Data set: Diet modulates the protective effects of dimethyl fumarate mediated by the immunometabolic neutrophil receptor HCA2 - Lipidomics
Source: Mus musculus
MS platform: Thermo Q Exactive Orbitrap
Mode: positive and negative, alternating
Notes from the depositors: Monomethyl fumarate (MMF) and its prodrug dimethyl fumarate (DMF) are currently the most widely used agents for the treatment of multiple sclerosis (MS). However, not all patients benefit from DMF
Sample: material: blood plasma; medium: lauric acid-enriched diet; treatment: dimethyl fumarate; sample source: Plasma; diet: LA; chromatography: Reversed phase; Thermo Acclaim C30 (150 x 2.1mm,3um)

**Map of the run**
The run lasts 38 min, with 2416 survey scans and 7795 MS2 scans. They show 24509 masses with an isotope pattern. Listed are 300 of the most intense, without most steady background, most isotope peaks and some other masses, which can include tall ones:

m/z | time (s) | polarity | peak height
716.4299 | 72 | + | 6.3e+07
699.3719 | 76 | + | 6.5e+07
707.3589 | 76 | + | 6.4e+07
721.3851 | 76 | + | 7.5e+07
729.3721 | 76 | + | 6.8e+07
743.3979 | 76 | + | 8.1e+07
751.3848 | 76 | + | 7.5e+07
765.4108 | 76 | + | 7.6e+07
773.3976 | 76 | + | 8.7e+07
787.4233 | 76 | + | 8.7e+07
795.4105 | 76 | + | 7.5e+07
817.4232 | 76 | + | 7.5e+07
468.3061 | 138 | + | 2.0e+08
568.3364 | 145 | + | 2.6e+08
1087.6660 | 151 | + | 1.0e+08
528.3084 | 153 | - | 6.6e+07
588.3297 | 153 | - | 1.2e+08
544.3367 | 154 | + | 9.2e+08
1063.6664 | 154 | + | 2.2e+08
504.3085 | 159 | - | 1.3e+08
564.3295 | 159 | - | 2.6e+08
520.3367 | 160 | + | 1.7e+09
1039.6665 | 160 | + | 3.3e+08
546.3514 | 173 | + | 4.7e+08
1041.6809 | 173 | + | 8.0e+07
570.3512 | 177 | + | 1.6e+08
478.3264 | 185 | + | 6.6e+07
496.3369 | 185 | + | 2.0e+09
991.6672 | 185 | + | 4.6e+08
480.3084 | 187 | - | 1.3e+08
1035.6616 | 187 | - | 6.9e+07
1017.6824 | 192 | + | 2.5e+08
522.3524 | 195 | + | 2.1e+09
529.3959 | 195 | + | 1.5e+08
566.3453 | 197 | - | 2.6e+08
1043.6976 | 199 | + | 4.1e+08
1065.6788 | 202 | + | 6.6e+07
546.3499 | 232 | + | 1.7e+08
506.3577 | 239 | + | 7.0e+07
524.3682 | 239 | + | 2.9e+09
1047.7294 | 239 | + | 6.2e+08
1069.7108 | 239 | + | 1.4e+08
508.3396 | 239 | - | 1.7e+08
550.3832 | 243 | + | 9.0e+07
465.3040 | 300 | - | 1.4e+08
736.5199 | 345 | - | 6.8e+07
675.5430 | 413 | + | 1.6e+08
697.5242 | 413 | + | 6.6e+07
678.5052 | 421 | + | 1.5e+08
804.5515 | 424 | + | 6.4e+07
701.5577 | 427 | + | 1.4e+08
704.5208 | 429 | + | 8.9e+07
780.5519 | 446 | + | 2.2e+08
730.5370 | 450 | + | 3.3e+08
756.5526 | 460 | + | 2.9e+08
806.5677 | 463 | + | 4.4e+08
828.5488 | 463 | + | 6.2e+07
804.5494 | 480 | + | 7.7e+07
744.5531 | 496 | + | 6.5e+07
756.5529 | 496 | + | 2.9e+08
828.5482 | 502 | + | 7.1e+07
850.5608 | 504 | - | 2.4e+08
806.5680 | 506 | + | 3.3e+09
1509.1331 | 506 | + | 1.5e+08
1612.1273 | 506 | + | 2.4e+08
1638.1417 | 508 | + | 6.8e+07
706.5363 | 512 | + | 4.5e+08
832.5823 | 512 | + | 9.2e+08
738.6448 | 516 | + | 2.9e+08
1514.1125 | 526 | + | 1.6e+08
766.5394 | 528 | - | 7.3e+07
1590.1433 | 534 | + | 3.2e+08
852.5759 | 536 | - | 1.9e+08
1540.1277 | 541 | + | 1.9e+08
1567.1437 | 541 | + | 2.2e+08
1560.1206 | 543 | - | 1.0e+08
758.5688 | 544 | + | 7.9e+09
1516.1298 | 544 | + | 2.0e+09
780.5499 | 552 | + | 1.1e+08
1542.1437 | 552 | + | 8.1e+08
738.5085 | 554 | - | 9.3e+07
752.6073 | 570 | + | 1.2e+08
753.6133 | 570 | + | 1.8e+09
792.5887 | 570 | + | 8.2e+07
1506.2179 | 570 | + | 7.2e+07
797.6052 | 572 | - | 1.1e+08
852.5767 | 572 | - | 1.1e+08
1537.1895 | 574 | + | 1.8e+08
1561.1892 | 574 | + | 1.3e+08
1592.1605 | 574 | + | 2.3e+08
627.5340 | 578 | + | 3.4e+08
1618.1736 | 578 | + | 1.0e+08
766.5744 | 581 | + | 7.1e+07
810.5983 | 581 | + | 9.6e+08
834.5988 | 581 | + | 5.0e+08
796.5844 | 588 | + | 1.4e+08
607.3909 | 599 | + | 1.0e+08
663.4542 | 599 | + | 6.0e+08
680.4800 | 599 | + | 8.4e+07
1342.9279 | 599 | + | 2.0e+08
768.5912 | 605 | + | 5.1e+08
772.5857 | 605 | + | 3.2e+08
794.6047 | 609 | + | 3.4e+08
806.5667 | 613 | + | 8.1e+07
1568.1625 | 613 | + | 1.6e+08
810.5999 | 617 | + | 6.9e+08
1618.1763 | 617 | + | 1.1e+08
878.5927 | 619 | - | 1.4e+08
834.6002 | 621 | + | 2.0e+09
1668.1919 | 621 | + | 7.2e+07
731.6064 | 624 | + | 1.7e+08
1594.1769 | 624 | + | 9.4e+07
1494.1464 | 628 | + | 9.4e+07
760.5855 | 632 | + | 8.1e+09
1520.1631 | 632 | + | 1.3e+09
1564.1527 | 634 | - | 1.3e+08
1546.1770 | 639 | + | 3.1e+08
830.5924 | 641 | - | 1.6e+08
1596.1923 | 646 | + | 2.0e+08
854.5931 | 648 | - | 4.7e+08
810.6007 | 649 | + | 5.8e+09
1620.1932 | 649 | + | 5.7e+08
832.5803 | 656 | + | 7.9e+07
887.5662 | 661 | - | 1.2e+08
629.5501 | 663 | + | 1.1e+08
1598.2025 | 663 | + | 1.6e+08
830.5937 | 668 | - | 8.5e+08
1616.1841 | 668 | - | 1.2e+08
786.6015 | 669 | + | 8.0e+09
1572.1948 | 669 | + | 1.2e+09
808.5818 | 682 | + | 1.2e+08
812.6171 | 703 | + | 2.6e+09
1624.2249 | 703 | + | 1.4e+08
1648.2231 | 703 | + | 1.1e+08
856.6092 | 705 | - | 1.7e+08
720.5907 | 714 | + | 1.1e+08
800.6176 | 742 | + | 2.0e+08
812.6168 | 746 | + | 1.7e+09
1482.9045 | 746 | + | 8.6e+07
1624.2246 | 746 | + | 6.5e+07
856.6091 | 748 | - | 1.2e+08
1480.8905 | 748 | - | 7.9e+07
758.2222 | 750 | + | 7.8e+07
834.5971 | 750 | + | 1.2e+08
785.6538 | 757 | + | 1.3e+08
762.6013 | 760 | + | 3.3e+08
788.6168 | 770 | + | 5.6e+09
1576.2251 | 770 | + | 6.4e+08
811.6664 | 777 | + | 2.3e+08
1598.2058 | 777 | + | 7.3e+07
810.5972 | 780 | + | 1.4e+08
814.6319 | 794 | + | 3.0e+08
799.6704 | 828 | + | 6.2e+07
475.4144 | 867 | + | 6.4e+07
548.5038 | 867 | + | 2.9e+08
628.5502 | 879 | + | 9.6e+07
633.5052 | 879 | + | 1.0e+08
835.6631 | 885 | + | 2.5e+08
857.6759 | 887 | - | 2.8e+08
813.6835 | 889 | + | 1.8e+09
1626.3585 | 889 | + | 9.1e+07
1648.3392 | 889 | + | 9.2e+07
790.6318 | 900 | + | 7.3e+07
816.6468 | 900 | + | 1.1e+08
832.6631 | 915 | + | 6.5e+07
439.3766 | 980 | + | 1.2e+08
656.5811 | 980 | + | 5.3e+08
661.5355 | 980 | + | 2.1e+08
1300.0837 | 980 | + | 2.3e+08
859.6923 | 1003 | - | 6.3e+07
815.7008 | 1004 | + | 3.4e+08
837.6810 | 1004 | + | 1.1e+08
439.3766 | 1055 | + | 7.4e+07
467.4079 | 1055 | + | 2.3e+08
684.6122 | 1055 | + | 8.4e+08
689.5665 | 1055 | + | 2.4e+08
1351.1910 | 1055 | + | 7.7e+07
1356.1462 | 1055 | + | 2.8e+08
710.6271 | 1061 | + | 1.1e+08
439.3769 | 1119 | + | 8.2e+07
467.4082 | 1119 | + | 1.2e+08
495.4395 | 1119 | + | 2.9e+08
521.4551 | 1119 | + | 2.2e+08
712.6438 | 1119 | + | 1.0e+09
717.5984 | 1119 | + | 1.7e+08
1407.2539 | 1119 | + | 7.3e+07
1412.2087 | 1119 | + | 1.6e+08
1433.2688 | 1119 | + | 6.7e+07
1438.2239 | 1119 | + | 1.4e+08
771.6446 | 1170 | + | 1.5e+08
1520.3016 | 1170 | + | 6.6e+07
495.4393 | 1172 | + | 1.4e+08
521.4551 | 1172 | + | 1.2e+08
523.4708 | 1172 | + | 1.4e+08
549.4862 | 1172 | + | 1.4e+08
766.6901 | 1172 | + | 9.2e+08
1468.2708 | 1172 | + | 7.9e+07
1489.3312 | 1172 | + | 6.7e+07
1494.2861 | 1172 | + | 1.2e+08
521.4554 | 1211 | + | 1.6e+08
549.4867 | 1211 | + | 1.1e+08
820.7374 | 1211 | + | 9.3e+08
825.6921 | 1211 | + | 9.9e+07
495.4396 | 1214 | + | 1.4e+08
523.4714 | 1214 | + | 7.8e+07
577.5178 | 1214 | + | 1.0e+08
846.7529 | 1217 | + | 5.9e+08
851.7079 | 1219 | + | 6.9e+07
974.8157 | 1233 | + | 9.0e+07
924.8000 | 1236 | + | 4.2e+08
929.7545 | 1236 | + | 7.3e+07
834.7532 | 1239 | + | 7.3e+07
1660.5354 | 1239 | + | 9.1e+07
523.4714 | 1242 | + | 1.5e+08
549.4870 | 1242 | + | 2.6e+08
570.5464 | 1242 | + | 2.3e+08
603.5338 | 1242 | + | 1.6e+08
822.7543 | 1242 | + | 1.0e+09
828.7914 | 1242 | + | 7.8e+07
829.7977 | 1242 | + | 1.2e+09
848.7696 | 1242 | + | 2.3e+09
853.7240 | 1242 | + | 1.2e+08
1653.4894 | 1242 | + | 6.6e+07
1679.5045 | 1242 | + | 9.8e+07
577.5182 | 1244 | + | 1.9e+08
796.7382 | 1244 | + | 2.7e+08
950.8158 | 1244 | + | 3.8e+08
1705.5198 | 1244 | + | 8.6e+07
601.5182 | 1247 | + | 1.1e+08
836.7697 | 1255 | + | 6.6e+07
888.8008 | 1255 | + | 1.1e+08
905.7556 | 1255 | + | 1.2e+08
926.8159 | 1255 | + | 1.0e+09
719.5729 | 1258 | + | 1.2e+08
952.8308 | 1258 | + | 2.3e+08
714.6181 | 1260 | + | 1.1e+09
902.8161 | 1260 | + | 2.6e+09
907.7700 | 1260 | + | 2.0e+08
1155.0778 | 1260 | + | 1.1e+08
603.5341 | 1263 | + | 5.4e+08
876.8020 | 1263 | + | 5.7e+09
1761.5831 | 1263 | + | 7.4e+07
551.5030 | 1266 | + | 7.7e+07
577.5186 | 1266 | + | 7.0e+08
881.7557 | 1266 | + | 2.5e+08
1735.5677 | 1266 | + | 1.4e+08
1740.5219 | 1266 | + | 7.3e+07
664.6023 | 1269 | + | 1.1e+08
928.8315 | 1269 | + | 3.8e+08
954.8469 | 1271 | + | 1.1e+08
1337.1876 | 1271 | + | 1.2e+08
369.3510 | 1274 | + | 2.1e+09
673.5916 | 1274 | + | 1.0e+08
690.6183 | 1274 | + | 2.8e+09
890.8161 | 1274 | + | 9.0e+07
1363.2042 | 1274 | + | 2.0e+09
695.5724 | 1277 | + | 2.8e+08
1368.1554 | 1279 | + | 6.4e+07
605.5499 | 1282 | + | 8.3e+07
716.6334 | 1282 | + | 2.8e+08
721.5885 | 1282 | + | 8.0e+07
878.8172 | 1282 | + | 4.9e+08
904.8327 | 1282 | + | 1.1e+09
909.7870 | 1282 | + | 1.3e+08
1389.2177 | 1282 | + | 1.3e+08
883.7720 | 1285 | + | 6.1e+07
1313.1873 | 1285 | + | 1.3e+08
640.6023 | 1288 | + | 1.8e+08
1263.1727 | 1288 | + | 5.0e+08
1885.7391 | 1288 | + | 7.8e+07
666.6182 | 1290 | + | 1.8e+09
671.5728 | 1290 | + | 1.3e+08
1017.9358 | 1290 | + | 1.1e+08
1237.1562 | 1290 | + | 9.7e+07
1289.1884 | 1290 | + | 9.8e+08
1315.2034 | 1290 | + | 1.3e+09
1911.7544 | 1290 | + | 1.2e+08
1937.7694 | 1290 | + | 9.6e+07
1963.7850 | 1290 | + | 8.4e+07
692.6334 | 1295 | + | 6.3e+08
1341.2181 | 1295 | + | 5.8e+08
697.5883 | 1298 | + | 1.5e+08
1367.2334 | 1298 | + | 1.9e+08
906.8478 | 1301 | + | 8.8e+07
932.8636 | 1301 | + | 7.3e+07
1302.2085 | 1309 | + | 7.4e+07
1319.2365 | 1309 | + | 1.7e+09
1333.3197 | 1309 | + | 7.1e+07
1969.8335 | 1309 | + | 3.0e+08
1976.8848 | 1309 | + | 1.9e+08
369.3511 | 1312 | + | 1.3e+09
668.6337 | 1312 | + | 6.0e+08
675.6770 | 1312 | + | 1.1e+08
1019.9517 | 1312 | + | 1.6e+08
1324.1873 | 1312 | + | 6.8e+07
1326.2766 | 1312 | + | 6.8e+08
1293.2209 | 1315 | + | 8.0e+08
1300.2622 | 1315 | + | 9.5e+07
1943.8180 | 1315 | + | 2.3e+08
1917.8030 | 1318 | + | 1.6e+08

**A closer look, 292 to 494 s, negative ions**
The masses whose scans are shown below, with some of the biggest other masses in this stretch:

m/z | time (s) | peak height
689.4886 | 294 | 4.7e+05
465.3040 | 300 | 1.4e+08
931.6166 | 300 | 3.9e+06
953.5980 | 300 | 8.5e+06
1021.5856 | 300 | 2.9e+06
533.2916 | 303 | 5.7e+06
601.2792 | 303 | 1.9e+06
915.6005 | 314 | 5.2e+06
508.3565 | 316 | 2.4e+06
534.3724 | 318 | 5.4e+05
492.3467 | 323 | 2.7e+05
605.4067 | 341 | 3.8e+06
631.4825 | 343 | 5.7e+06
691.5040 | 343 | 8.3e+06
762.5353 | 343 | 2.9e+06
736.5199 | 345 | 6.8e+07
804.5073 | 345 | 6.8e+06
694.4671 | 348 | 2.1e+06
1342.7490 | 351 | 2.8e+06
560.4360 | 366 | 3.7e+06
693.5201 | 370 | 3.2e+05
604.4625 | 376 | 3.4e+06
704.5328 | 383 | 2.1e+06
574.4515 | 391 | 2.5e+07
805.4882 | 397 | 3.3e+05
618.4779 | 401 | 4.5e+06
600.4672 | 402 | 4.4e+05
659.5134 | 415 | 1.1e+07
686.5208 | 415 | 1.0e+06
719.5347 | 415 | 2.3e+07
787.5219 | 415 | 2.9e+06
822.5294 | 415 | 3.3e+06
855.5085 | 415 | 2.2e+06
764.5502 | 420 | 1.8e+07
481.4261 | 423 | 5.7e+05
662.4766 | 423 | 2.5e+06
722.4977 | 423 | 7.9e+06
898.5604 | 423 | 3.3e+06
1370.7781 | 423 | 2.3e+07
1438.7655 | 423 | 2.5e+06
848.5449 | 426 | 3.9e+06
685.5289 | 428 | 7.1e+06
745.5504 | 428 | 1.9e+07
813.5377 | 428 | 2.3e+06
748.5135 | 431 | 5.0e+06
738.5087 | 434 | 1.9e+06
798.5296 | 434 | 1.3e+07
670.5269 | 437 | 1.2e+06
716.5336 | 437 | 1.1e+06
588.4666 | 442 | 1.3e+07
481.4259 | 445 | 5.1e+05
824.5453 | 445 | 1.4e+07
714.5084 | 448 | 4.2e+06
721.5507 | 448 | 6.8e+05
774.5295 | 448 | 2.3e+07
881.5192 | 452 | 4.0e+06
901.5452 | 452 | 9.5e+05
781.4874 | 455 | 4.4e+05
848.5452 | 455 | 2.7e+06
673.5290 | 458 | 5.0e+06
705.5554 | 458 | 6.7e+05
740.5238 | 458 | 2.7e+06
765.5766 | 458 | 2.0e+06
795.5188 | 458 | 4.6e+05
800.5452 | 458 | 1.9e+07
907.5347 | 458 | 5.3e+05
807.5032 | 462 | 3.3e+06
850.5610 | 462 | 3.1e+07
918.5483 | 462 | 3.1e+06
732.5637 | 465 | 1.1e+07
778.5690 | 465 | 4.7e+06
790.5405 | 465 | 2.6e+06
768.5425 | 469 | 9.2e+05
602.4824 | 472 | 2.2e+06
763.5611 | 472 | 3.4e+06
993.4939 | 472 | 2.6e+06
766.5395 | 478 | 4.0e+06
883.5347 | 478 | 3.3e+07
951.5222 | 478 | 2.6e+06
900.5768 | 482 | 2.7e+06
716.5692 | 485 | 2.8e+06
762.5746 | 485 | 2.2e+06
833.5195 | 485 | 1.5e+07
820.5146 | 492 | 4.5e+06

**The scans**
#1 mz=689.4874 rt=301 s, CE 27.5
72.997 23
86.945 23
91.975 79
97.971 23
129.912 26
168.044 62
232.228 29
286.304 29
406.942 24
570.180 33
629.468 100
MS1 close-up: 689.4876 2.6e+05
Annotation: SM 30:2;O2, C35H69N2O6P, [M+HCOO]-; sphingomyelin by its class-specific fragments.
Annotated peaks: 168.044 C4H11NO4P-; 232.228 C13H30NO2-; 629.468 C34H66N2O6P- (C2H4O2 lost)

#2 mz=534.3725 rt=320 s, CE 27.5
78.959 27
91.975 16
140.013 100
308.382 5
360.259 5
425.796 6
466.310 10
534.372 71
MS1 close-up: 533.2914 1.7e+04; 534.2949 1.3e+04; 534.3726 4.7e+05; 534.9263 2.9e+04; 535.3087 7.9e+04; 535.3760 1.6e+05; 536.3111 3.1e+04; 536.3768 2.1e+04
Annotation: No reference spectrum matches. Tentative formulas, best first: C31H53NO4P- 0.10.

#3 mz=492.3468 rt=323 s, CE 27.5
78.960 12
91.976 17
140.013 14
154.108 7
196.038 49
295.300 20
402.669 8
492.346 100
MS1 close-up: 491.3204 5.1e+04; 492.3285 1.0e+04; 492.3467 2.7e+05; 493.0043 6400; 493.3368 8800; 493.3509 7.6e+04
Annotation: Ion formula C25H51NO6P-; adduct and structure open. Estimated probability 0.99. Class: Glycerophospholipids.
Annotated peaks: 78.960 O3P-; 196.038 C5H11NO5P-; 295.300 C20H39O-; 492.346 precursor

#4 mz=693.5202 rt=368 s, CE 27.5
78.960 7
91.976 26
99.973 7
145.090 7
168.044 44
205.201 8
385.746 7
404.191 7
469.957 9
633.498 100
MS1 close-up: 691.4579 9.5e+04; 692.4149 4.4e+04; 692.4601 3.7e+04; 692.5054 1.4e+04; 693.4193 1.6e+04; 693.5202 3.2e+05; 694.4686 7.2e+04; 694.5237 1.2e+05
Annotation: Level 3: SM 30:0;O2 | C35H73N2O6P | [M+HCOO]-. Sum composition; the individual chains are not resolved.
Annotated peaks: 78.960 O3P-; 168.044 C4H11NO4P-; 633.498 C34H70N2O6P- (C2H4O2 lost)

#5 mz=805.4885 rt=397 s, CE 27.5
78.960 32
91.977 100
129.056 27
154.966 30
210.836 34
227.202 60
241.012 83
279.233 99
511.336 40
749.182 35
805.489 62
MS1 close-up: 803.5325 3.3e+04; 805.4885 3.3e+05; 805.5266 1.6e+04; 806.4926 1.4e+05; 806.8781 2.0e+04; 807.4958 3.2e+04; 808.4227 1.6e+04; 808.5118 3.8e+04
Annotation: Fragments are those of a phosphatidylinositol. Mass fits PI 14:0_18:2, C41H75O13P, as [M-H]-.
Annotated peaks: 78.960 O3P-; 129.056 C6H9O3-; 227.202 C14H27O2-; 241.012 C6H10O8P-; 279.233 C18H31O2-; 805.489 precursor

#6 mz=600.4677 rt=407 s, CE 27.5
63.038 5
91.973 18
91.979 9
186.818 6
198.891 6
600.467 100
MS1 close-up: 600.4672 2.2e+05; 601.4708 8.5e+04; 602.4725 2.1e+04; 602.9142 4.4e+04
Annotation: Best ion formula, uncertain: C34H66NO5S-. Another ion of the same compound would help confirm this.

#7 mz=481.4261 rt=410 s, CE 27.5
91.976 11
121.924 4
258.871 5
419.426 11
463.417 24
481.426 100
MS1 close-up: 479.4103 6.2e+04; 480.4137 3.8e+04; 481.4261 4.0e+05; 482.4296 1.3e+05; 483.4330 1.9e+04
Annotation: Ion formula C30H57O4-; adduct and structure open. Estimated probability 0.98. Class: Fatty Acyls.
Annotated peaks: 419.426 C29H55O- (CH2O3 lost); 463.417 C30H55O3- (H2O lost); 481.426 precursor

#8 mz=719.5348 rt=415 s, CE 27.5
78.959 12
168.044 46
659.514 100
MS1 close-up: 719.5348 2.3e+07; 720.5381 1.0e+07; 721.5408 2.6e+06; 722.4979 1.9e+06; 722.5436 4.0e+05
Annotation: Likely the lipid SM 32:1;O2 (C37H75N2O6P, [M+HCOO]-). Estimated probability 0.87.
Annotated peaks: 78.959 O3P-; 168.044 C4H11NO4P-; 659.514 C36H72N2O6P- (C2H4O2 lost)

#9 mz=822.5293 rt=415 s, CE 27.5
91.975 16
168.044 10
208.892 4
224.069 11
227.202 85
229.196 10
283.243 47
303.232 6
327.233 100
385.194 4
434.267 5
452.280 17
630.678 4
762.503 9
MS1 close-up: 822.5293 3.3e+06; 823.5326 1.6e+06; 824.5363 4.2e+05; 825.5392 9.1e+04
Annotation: Fragments are those of a phosphatidylcholine. Mass fits PC 14:0_22:6, C44H76NO8P, as [M+HCOO]-.
Annotated peaks: 168.044 C4H11NO4P-; 224.069 C7H15NO5P-; 227.202 C14H27O2-; 229.196 C17H25-; 283.243 C21H31-; 303.232 C20H31O2-; 385.194 C23H30O3P-; 434.267 C21H41NO6P-

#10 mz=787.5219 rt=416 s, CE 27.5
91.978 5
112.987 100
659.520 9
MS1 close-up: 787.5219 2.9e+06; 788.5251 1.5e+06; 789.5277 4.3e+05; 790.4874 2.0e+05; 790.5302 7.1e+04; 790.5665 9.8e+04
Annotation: Elutes with scan 8, and the two masses fit one molecule, C37H75N2O6P, as [M+HCOO]- there and [M+HCOO+HCOONa]- here. So this ion is probably C39H77N2NaO10P-.

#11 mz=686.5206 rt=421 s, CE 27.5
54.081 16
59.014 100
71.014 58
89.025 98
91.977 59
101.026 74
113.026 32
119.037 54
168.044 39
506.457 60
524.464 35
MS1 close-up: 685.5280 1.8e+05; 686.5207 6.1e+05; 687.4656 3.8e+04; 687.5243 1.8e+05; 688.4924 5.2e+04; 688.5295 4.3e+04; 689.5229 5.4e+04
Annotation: Lipid HexCer 32:1;O3 (C38H73NO9, [M-H]-); chains and positions are not fixed. Estimated probability 0.93.
Annotated peaks: 59.014 C2H3O2-; 71.014 C3H3O2-; 89.025 C3H5O3-; 101.026 C4H5O3-; 113.026 C5H5O3-; 119.037 C4H7O4-; 506.457 C32H60NO3-

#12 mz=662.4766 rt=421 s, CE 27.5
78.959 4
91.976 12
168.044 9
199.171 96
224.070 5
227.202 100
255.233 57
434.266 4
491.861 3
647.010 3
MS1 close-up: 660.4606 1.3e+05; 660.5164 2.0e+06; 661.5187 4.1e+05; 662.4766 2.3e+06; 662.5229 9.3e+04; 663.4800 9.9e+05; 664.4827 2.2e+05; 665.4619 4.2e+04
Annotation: Ion formula C35H69NO8P-; adduct and structure open. Estimated probability 0.99. Class: Glycerophospholipids.
Annotated peaks: 168.044 C4H11NO4P-; 199.171 C12H23O2-; 224.070 C7H15NO5P-; 227.202 C14H27O2-; 255.233 C16H31O2-

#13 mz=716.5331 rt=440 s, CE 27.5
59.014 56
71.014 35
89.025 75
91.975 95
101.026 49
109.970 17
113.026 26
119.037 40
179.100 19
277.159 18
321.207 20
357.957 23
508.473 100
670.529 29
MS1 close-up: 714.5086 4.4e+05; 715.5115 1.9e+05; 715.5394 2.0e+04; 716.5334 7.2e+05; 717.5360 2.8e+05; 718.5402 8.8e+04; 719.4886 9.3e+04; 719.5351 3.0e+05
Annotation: Ion formula C39H74NO10-; adduct and structure open. Estimated probability 0.97. Class: Sphingolipids. Another ion of the same compound would help confirm this.
Annotated peaks: 59.014 C2H3O2-; 71.014 C3H3O2-; 89.025 C3H5O3-; 101.026 C4H5O3-; 113.026 C5H5O3-; 119.037 C4H7O4-; 277.159 C20H21O-; 321.207 C19H29O4-; 508.473 C32H62NO3-; 670.529 C38H72NO8- (CH2O2 lost)

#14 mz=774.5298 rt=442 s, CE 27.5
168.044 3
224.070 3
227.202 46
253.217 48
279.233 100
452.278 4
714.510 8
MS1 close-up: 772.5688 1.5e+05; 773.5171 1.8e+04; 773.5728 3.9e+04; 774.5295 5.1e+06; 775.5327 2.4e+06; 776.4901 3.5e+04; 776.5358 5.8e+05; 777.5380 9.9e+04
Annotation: PC 32:2, C40H76NO8P, [M+HCOO]-; phosphatidylcholine by its class-specific fragments.
Annotated peaks: 227.202 C14H27O2-; 253.217 C16H29O2-; 279.233 C18H31O2-; 714.510 C39H73NO8P- (C2H4O2 lost)

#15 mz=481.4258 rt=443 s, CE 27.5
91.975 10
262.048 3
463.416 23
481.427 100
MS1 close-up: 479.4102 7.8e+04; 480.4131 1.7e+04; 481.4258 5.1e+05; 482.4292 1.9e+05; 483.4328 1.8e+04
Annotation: Ion formula C30H57O4-; adduct and structure open. Estimated probability 0.90. Class: Fatty Acyls.
Annotated peaks: 463.416 C30H55O3- (H2O lost); 481.427 precursor

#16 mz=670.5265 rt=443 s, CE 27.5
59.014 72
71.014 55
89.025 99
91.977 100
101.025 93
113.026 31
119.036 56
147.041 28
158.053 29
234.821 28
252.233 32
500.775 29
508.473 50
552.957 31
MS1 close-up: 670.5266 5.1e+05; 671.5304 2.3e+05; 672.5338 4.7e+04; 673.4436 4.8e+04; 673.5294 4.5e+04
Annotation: Appears at about the same time as scan 13, which has this ion among its fragments, so it may be a piece formed before the scan. Without that clue: Ion formula C38H72NO8-; adduct and structure open. Estimated probability 1.00. Class: Sphingolipids.
Annotated peaks: 59.014 C2H3O2-; 71.014 C3H3O2-; 89.025 C3H5O3-; 101.025 C4H5O3-; 113.026 C5H5O3-; 119.036 C4H7O4-; 252.233 C16H30NO-; 508.473 C32H62NO3-

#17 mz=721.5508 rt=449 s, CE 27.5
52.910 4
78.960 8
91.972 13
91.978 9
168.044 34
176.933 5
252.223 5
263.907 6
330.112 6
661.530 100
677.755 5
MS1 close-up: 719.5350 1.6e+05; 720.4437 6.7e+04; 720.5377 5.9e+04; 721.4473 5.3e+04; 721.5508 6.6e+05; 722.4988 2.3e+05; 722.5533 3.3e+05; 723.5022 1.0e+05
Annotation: Lipid: SM 32:0;O2 (C37H77N2O6P, [M+HCOO]-).
Annotated peaks: 78.960 O3P-; 168.044 C4H11NO4P-; 330.112 C14H21NO6P-; 661.530 C36H74N2O6P- (C2H4O2 lost)

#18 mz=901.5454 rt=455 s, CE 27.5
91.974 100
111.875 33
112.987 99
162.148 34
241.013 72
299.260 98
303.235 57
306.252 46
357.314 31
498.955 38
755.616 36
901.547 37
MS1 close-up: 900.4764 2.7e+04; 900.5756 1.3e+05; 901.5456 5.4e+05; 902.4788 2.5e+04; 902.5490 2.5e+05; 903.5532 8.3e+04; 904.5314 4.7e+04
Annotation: Best ion formula, uncertain: C47H82O14P-.

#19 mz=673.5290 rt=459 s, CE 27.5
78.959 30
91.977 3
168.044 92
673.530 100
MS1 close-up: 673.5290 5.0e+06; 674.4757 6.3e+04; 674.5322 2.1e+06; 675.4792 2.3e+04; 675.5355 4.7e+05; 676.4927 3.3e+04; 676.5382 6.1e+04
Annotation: Ion C37H74N2O6P-, likely [M-H]- of C37H75N2O6P; structure open. Estimated probability 0.83.
Annotated peaks: 78.959 O3P-; 168.044 C4H11NO4P-; 673.530 precursor

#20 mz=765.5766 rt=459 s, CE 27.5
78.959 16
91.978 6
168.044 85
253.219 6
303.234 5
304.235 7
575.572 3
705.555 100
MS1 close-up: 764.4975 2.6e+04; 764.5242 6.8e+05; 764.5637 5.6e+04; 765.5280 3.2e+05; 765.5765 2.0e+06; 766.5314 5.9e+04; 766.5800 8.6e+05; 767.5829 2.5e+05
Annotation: Likely the lipid SM 34:0;O3 (C39H81N2O7P, [M+HCOO]-). Estimated probability 0.87.
Annotated peaks: 78.959 O3P-; 168.044 C4H11NO4P-; 253.219 C16H29O2-; 303.234 C20H31O2-; 705.555 C38H78N2O7P- (C2H4O2 lost)

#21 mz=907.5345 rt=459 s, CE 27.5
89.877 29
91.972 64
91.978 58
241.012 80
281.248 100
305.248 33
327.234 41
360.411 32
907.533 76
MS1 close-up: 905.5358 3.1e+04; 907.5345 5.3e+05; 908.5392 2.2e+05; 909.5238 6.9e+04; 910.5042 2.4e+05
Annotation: phosphatidylinositol; PI 18:1_22:6; C49H81O13P; [M-H]-.
Annotated peaks: 241.012 C6H10O8P-; 281.248 C18H33O2-; 305.248 C20H33O2-; 907.533 precursor

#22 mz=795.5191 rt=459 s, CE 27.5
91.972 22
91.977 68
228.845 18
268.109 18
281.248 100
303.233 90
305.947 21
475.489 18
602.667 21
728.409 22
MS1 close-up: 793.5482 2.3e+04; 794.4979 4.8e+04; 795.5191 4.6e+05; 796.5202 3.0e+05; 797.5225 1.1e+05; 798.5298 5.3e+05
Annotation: Best ion formula, uncertain: C44H76O10P-. Estimated probability 0.80. Class: Glycerophospholipids.
Annotated peaks: 281.248 C18H33O2-; 303.233 C20H31O2-; 475.489 C33H63O-

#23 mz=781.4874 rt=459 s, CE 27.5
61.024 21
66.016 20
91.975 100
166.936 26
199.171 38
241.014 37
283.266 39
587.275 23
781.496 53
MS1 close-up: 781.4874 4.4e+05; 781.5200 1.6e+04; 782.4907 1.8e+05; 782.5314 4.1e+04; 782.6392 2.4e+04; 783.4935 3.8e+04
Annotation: Fragments are those of a phosphatidylinositol. Mass fits PI 12:0_18:0, C39H75O13P, as [M-H]-. The spectrum gives chain length, not branching or attachment site.
Annotated peaks: 199.171 C12H23O2-; 283.266 C18H35O2-; 781.496 precursor

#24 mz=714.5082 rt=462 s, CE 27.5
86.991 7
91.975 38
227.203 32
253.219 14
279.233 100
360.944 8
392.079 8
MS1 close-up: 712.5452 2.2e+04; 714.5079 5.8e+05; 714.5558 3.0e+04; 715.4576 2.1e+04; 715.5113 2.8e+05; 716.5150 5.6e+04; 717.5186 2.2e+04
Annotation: Ion C39H73NO8P-, likely [M-H]- of C39H74NO8P; structure open. Estimated probability 0.97. Class: Glycerophospholipids.
Chance of each structure for C39H74NO8P [M-H]-: CCCCCC=CCC=CCCCCCCCC(=O)OC(COC(=O)CCCCCCCCCCCCC)COP(=O)(O)OCCN(C)C (0.26); CCCCCC=CCC=CCCCCCCCC(=O)OCC(COP(=O)(O)OCCN(C)C)OC(=O)CCCCCCCCCCCCC (0.22); not listed (0.52)
Annotated peaks: 227.203 C14H27O2-; 253.219 C16H29O2-; 279.233 C18H31O2-

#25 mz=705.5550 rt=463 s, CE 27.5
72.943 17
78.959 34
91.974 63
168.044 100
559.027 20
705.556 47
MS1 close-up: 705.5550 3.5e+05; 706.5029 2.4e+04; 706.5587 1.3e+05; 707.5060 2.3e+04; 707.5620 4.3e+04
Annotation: Appears at about the same time as scan 20, whose fragments include this mass, so it may be a piece broken off in the ion source. Without that clue: Best ion formula, uncertain: C38H78N2O7P-. Another ion of the same compound would help confirm this. Estimated probability 0.75.
Annotated peaks: 78.959 O3P-; 168.044 C4H11NO4P-; 705.556 precursor

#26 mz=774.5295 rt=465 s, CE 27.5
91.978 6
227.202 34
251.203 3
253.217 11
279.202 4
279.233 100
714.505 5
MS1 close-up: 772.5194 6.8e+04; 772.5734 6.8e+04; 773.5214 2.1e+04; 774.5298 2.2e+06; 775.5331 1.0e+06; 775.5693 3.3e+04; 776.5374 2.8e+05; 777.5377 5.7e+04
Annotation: Level 3: PC 32:2 | C40H76NO8P | [M+HCOO]-.
Annotated peaks: 227.202 C14H27O2-; 253.217 C16H29O2-; 279.233 C18H31O2-; 714.505 C39H73NO8P- (C2H4O2 lost)

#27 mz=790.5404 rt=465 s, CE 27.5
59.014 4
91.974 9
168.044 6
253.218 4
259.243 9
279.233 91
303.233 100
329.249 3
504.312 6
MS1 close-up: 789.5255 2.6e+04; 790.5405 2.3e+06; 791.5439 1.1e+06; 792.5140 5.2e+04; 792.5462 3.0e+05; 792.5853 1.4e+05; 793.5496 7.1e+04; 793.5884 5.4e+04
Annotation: Ion C45H77NO8P-, likely [M-H]- of C45H78NO8P; structure open. Estimated probability 0.98.
Annotated peaks: 168.044 C4H11NO4P-; 259.243 C19H31-; 279.233 C18H31O2-; 303.233 C20H31O2-; 504.312 C25H47NO7P-

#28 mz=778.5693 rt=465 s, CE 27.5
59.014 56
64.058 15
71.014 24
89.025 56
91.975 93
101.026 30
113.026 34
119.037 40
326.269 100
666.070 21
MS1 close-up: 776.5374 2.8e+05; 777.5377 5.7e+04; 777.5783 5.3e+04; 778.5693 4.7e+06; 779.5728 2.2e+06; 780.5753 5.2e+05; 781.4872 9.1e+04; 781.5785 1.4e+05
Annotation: Best ion formula, uncertain: C41H80NO12-. Estimated probability 0.79.
Annotated peaks: 59.014 C2H3O2-; 71.014 C3H3O2-; 89.025 C3H5O3-; 101.026 C4H5O3-; 119.037 C4H7O4-; 326.269 C19H36NO3-

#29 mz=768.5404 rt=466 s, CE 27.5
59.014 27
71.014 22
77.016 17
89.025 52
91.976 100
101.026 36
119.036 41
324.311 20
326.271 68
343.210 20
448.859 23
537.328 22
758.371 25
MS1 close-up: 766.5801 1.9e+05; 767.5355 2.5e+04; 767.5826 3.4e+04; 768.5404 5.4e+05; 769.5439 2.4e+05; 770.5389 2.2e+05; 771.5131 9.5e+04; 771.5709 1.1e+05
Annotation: Appears at about the same time as scan 28, and together they fit one molecule, C40H79NO10, as [M+HCOO]- there and [M+Cl]- here. Likely the lipid HexCer 34:0;O4 (C40H79NO10, [M+Cl]-). Another ion of the same compound would help confirm this. Estimated probability 0.80.
Annotated peaks: 59.014 C2H3O2-; 71.014 C3H3O2-; 77.016 C3H6Cl-; 89.025 C3H5O3-; 101.026 C4H5O3-; 119.036 C4H7O4-; 326.271 C19H36NO3-; 343.210 C25H27O-

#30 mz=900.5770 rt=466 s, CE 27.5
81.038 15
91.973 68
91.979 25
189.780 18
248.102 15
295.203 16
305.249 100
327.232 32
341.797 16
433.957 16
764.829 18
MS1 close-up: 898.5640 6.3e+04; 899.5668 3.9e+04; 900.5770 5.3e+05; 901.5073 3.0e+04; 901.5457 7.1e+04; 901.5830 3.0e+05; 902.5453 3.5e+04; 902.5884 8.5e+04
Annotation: Best ion formula, uncertain: C51H83NO10P-. A better scan would help confirm this. Some main peaks are unassigned, so the spectrum may be mixed.

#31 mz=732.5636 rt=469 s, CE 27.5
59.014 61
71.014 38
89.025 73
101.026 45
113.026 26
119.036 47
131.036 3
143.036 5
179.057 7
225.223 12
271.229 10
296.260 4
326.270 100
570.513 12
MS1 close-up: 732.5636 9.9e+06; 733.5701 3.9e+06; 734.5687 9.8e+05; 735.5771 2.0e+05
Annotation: Elutes with scan 29, and together they fit one molecule, C40H79NO10, as [M+Cl]- there and [M-H]- here. Likely the lipid HexCer 34:0;O4 (C40H79NO10, [M-H]-). Estimated probability 0.90.
Annotated peaks: 59.014 C2H3O2-; 71.014 C3H3O2-; 89.025 C3H5O3-; 101.026 C4H5O3-; 113.026 C5H5O3-; 119.036 C4H7O4-; 143.036 C6H7O4-; 179.057 C6H11O6-; 225.223 C15H29O-; 271.229 C16H31O3-; 326.270 C19H36NO3-; 570.513 C34H68NO5-

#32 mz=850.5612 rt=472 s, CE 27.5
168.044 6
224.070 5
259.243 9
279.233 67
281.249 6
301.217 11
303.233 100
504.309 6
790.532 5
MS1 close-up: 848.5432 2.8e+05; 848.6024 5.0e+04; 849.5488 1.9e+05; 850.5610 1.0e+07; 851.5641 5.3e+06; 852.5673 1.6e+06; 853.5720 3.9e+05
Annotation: Ion C47H81NO10P-, likely [M+HCOO]- of C46H80NO8P; structure open. Estimated probability 0.95.
Annotated peaks: 168.044 C4H11NO4P-; 224.070 C7H15NO5P-; 259.243 C19H31-; 279.233 C18H31O2-; 281.249 C18H33O2-; 301.217 C20H29O2-; 303.233 C20H31O2-; 504.309 C25H47NO7P-

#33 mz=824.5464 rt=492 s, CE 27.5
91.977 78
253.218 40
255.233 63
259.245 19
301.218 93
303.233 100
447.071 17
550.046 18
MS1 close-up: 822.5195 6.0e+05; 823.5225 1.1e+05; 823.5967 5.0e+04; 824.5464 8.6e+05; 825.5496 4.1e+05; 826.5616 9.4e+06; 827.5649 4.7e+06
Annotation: Ion formula C45H79NO10P-; adduct and structure open. Estimated probability 1.00. Class: Glycerophospholipids.
Annotated peaks: 253.218 C16H29O2-; 255.233 C16H31O2-; 259.245 C19H31-; 301.218 C20H29O2-; 303.233 C20H31O2-

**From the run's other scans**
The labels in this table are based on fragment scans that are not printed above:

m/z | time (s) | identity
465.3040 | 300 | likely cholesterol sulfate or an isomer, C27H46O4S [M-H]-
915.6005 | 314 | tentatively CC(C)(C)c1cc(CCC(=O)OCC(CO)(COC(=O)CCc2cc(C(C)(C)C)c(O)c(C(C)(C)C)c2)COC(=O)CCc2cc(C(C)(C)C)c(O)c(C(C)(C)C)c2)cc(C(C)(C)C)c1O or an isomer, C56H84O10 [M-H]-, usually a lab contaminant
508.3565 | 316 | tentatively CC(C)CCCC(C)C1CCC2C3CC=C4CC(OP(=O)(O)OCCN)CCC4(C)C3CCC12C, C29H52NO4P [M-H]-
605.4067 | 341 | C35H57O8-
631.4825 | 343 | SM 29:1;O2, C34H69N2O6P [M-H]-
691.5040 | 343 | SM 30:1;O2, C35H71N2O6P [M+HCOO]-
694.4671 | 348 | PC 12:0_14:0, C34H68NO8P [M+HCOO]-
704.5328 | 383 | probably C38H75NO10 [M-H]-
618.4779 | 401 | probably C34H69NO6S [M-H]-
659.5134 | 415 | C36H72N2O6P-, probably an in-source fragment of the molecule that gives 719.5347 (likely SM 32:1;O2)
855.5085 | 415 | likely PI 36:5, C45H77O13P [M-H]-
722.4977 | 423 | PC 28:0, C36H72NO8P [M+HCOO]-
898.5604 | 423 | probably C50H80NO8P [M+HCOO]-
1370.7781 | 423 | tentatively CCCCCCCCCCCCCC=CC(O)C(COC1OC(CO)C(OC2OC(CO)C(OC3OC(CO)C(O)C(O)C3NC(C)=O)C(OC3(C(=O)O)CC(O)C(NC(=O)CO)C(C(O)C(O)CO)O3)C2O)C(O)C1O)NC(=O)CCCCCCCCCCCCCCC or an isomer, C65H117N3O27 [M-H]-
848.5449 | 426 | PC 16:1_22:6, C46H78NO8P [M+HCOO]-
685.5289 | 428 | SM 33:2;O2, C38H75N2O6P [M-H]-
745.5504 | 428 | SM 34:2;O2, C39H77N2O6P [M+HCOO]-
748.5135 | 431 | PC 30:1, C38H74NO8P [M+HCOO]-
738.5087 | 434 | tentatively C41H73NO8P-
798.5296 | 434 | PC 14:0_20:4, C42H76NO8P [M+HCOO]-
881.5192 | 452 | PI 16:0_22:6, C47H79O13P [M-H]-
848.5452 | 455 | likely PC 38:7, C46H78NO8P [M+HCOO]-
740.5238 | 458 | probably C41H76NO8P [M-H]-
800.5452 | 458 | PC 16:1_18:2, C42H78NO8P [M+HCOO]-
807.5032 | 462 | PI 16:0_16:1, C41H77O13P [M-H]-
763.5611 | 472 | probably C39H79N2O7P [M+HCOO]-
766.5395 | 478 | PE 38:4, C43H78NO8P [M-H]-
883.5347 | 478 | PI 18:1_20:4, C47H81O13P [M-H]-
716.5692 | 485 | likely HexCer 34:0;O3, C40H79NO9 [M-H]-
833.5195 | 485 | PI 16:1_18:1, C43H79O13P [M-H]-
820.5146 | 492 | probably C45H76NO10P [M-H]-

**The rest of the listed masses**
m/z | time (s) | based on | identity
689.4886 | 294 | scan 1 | SM 30:2;O2, C35H69N2O6P [M+HCOO]-
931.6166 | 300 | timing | probably [2M-H]- of the molecule that gives 465.3040 (likely cholesterol sulfate or an isomer)
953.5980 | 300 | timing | probably [2M+Na-2H]- of the molecule that gives 465.3040 (likely cholesterol sulfate or an isomer)
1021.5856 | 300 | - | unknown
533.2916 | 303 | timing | probably [M-H+HCOONa]- of the molecule that gives 465.3040 (likely cholesterol sulfate or an isomer)
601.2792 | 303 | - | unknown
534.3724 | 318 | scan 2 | unknown
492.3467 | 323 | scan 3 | C25H51NO6P-
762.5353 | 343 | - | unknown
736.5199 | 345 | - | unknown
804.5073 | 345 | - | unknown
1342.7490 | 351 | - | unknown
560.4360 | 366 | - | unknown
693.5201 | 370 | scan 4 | SM 30:0;O2, C35H73N2O6P [M+HCOO]-
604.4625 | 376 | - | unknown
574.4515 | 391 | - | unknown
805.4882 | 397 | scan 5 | PI 14:0_18:2, C41H75O13P [M-H]-
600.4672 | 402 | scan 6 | tentatively C34H66NO5S-
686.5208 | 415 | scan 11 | HexCer 32:1;O3, C38H73NO9 [M-H]-
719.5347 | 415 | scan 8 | likely SM 32:1;O2, C37H75N2O6P [M+HCOO]-
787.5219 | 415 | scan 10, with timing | probably [M+HCOO+HCOONa]- of the molecule that gives 719.5347 (likely SM 32:1;O2)
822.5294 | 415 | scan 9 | PC 14:0_22:6, C44H76NO8P [M+HCOO]-
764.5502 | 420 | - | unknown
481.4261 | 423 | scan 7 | C30H57O4-
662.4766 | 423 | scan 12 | C35H69NO8P-
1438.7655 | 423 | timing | probably [M-H+HCOONa]- of the molecule that gives 1370.7781 (C65H117N3O27)
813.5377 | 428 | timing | probably [M+HCOO+HCOONa]- of the molecule that gives 745.5504 (SM 34:2;O2)
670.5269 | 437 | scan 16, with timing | C38H72NO8-, probably an in-source fragment of the molecule that gives 716.5336 (C39H74NO10-)
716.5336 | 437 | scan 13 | probably C39H74NO10-
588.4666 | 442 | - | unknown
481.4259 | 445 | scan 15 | C30H57O4-
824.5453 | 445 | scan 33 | C45H79NO10P-
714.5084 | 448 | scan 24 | probably C39H74NO8P [M-H]-
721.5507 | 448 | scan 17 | SM 32:0;O2, C37H77N2O6P [M+HCOO]-
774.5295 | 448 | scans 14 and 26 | PC 32:2, C40H76NO8P [M+HCOO]-
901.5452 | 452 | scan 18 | tentatively C47H82O14P-
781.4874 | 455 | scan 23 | PI 12:0_18:0, C39H75O13P [M-H]-
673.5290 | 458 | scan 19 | probably C37H75N2O6P [M-H]-
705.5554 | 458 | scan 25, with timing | C38H78N2O7P-, probably an in-source fragment of the molecule that gives 765.5766 (likely SM 34:0;O3)
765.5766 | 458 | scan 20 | likely SM 34:0;O3, C39H81N2O7P [M+HCOO]-
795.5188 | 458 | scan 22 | tentatively C44H76O10P-
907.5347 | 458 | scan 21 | PI 18:1_22:6, C49H81O13P [M-H]-
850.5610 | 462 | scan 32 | probably C46H80NO8P [M+HCOO]-
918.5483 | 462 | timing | probably [M+HCOO+HCOONa]- of the molecule that gives 850.5610 (C46H80NO8P)
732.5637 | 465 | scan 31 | likely HexCer 34:0;O4, C40H79NO10 [M-H]-
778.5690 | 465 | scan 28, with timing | probably [M+HCOO]- of the molecule that gives 732.5637 (likely HexCer 34:0;O4)
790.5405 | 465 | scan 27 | probably C45H78NO8P [M-H]-
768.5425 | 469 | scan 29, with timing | probably [M+Cl]- of the molecule that gives 732.5637 (likely HexCer 34:0;O4)
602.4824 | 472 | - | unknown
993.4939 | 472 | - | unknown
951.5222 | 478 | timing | probably [M-H+HCOONa]- of the molecule that gives 883.5347 (PI 18:1_20:4)
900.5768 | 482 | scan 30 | tentatively C51H83NO10P- (the spectrum may be mixed)
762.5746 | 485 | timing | probably [M+HCOO]- of the molecule that gives 716.5692 (likely HexCer 34:0;O3)

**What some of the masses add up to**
- At 300 s, 4 masses probably come from one molecule, likely cholesterol sulfate or an isomer (C27H46O4S): 465.3040 [M-H]-, 533.2916 [M-H+HCOONa]-, 931.6166 [2M-H]- and 953.5980 [2M+Na-2H]-.
- At 415 s, 3 masses probably come from one molecule, likely SM 32:1;O2 (C37H75N2O6P): 719.5347 [M+HCOO]-, 787.5219 [M+HCOO+HCOONa]- and 659.5134 fragment.
- At 423 s, 2 masses probably come from one molecule, tentatively CCCCCCCCCCCCCC=CC(O)C(COC1OC(CO)C(OC2OC(CO)C(OC3OC(CO)C(O)C(O)C3NC(C)=O)C(OC3(C(=O)O)CC(O)C(NC(=O)CO)C(C(O)C(O)CO)O3)C2O)C(O)C1O)NC(=O)CCCCCCCCCCCCCCC or an isomer (C65H117N3O27): 1370.7781 [M-H]- and 1438.7655 [M-H+HCOONa]-.
- At 428 s, 2 masses probably come from one molecule, SM 34:2;O2 (C39H77N2O6P): 745.5504 [M+HCOO]- and 813.5377 [M+HCOO+HCOONa]-.
- At 458 s, 2 masses probably come from one molecule, likely SM 34:0;O3 (C39H81N2O7P): 765.5766 [M+HCOO]- and 705.5554 fragment.
- At 462 s, 2 masses probably come from one molecule, C46H80NO8P: 850.5610 [M+HCOO]- and 918.5483 [M+HCOO+HCOONa]-.
- At 465 s, 3 masses probably come from one molecule, likely HexCer 34:0;O4 (C40H79NO10): 732.5637 [M-H]-, 778.5690 [M+HCOO]- and 768.5425 [M+Cl]-.
- At 478 s, 2 masses probably come from one molecule, PI 18:1_20:4 (C47H81O13P): 883.5347 [M-H]- and 951.5222 [M-H+HCOONa]-.
- At 485 s, 2 masses probably come from one molecule, likely HexCer 34:0;O3 (C40H79NO9): 716.5692 [M-H]- and 762.5746 [M+HCOO]-.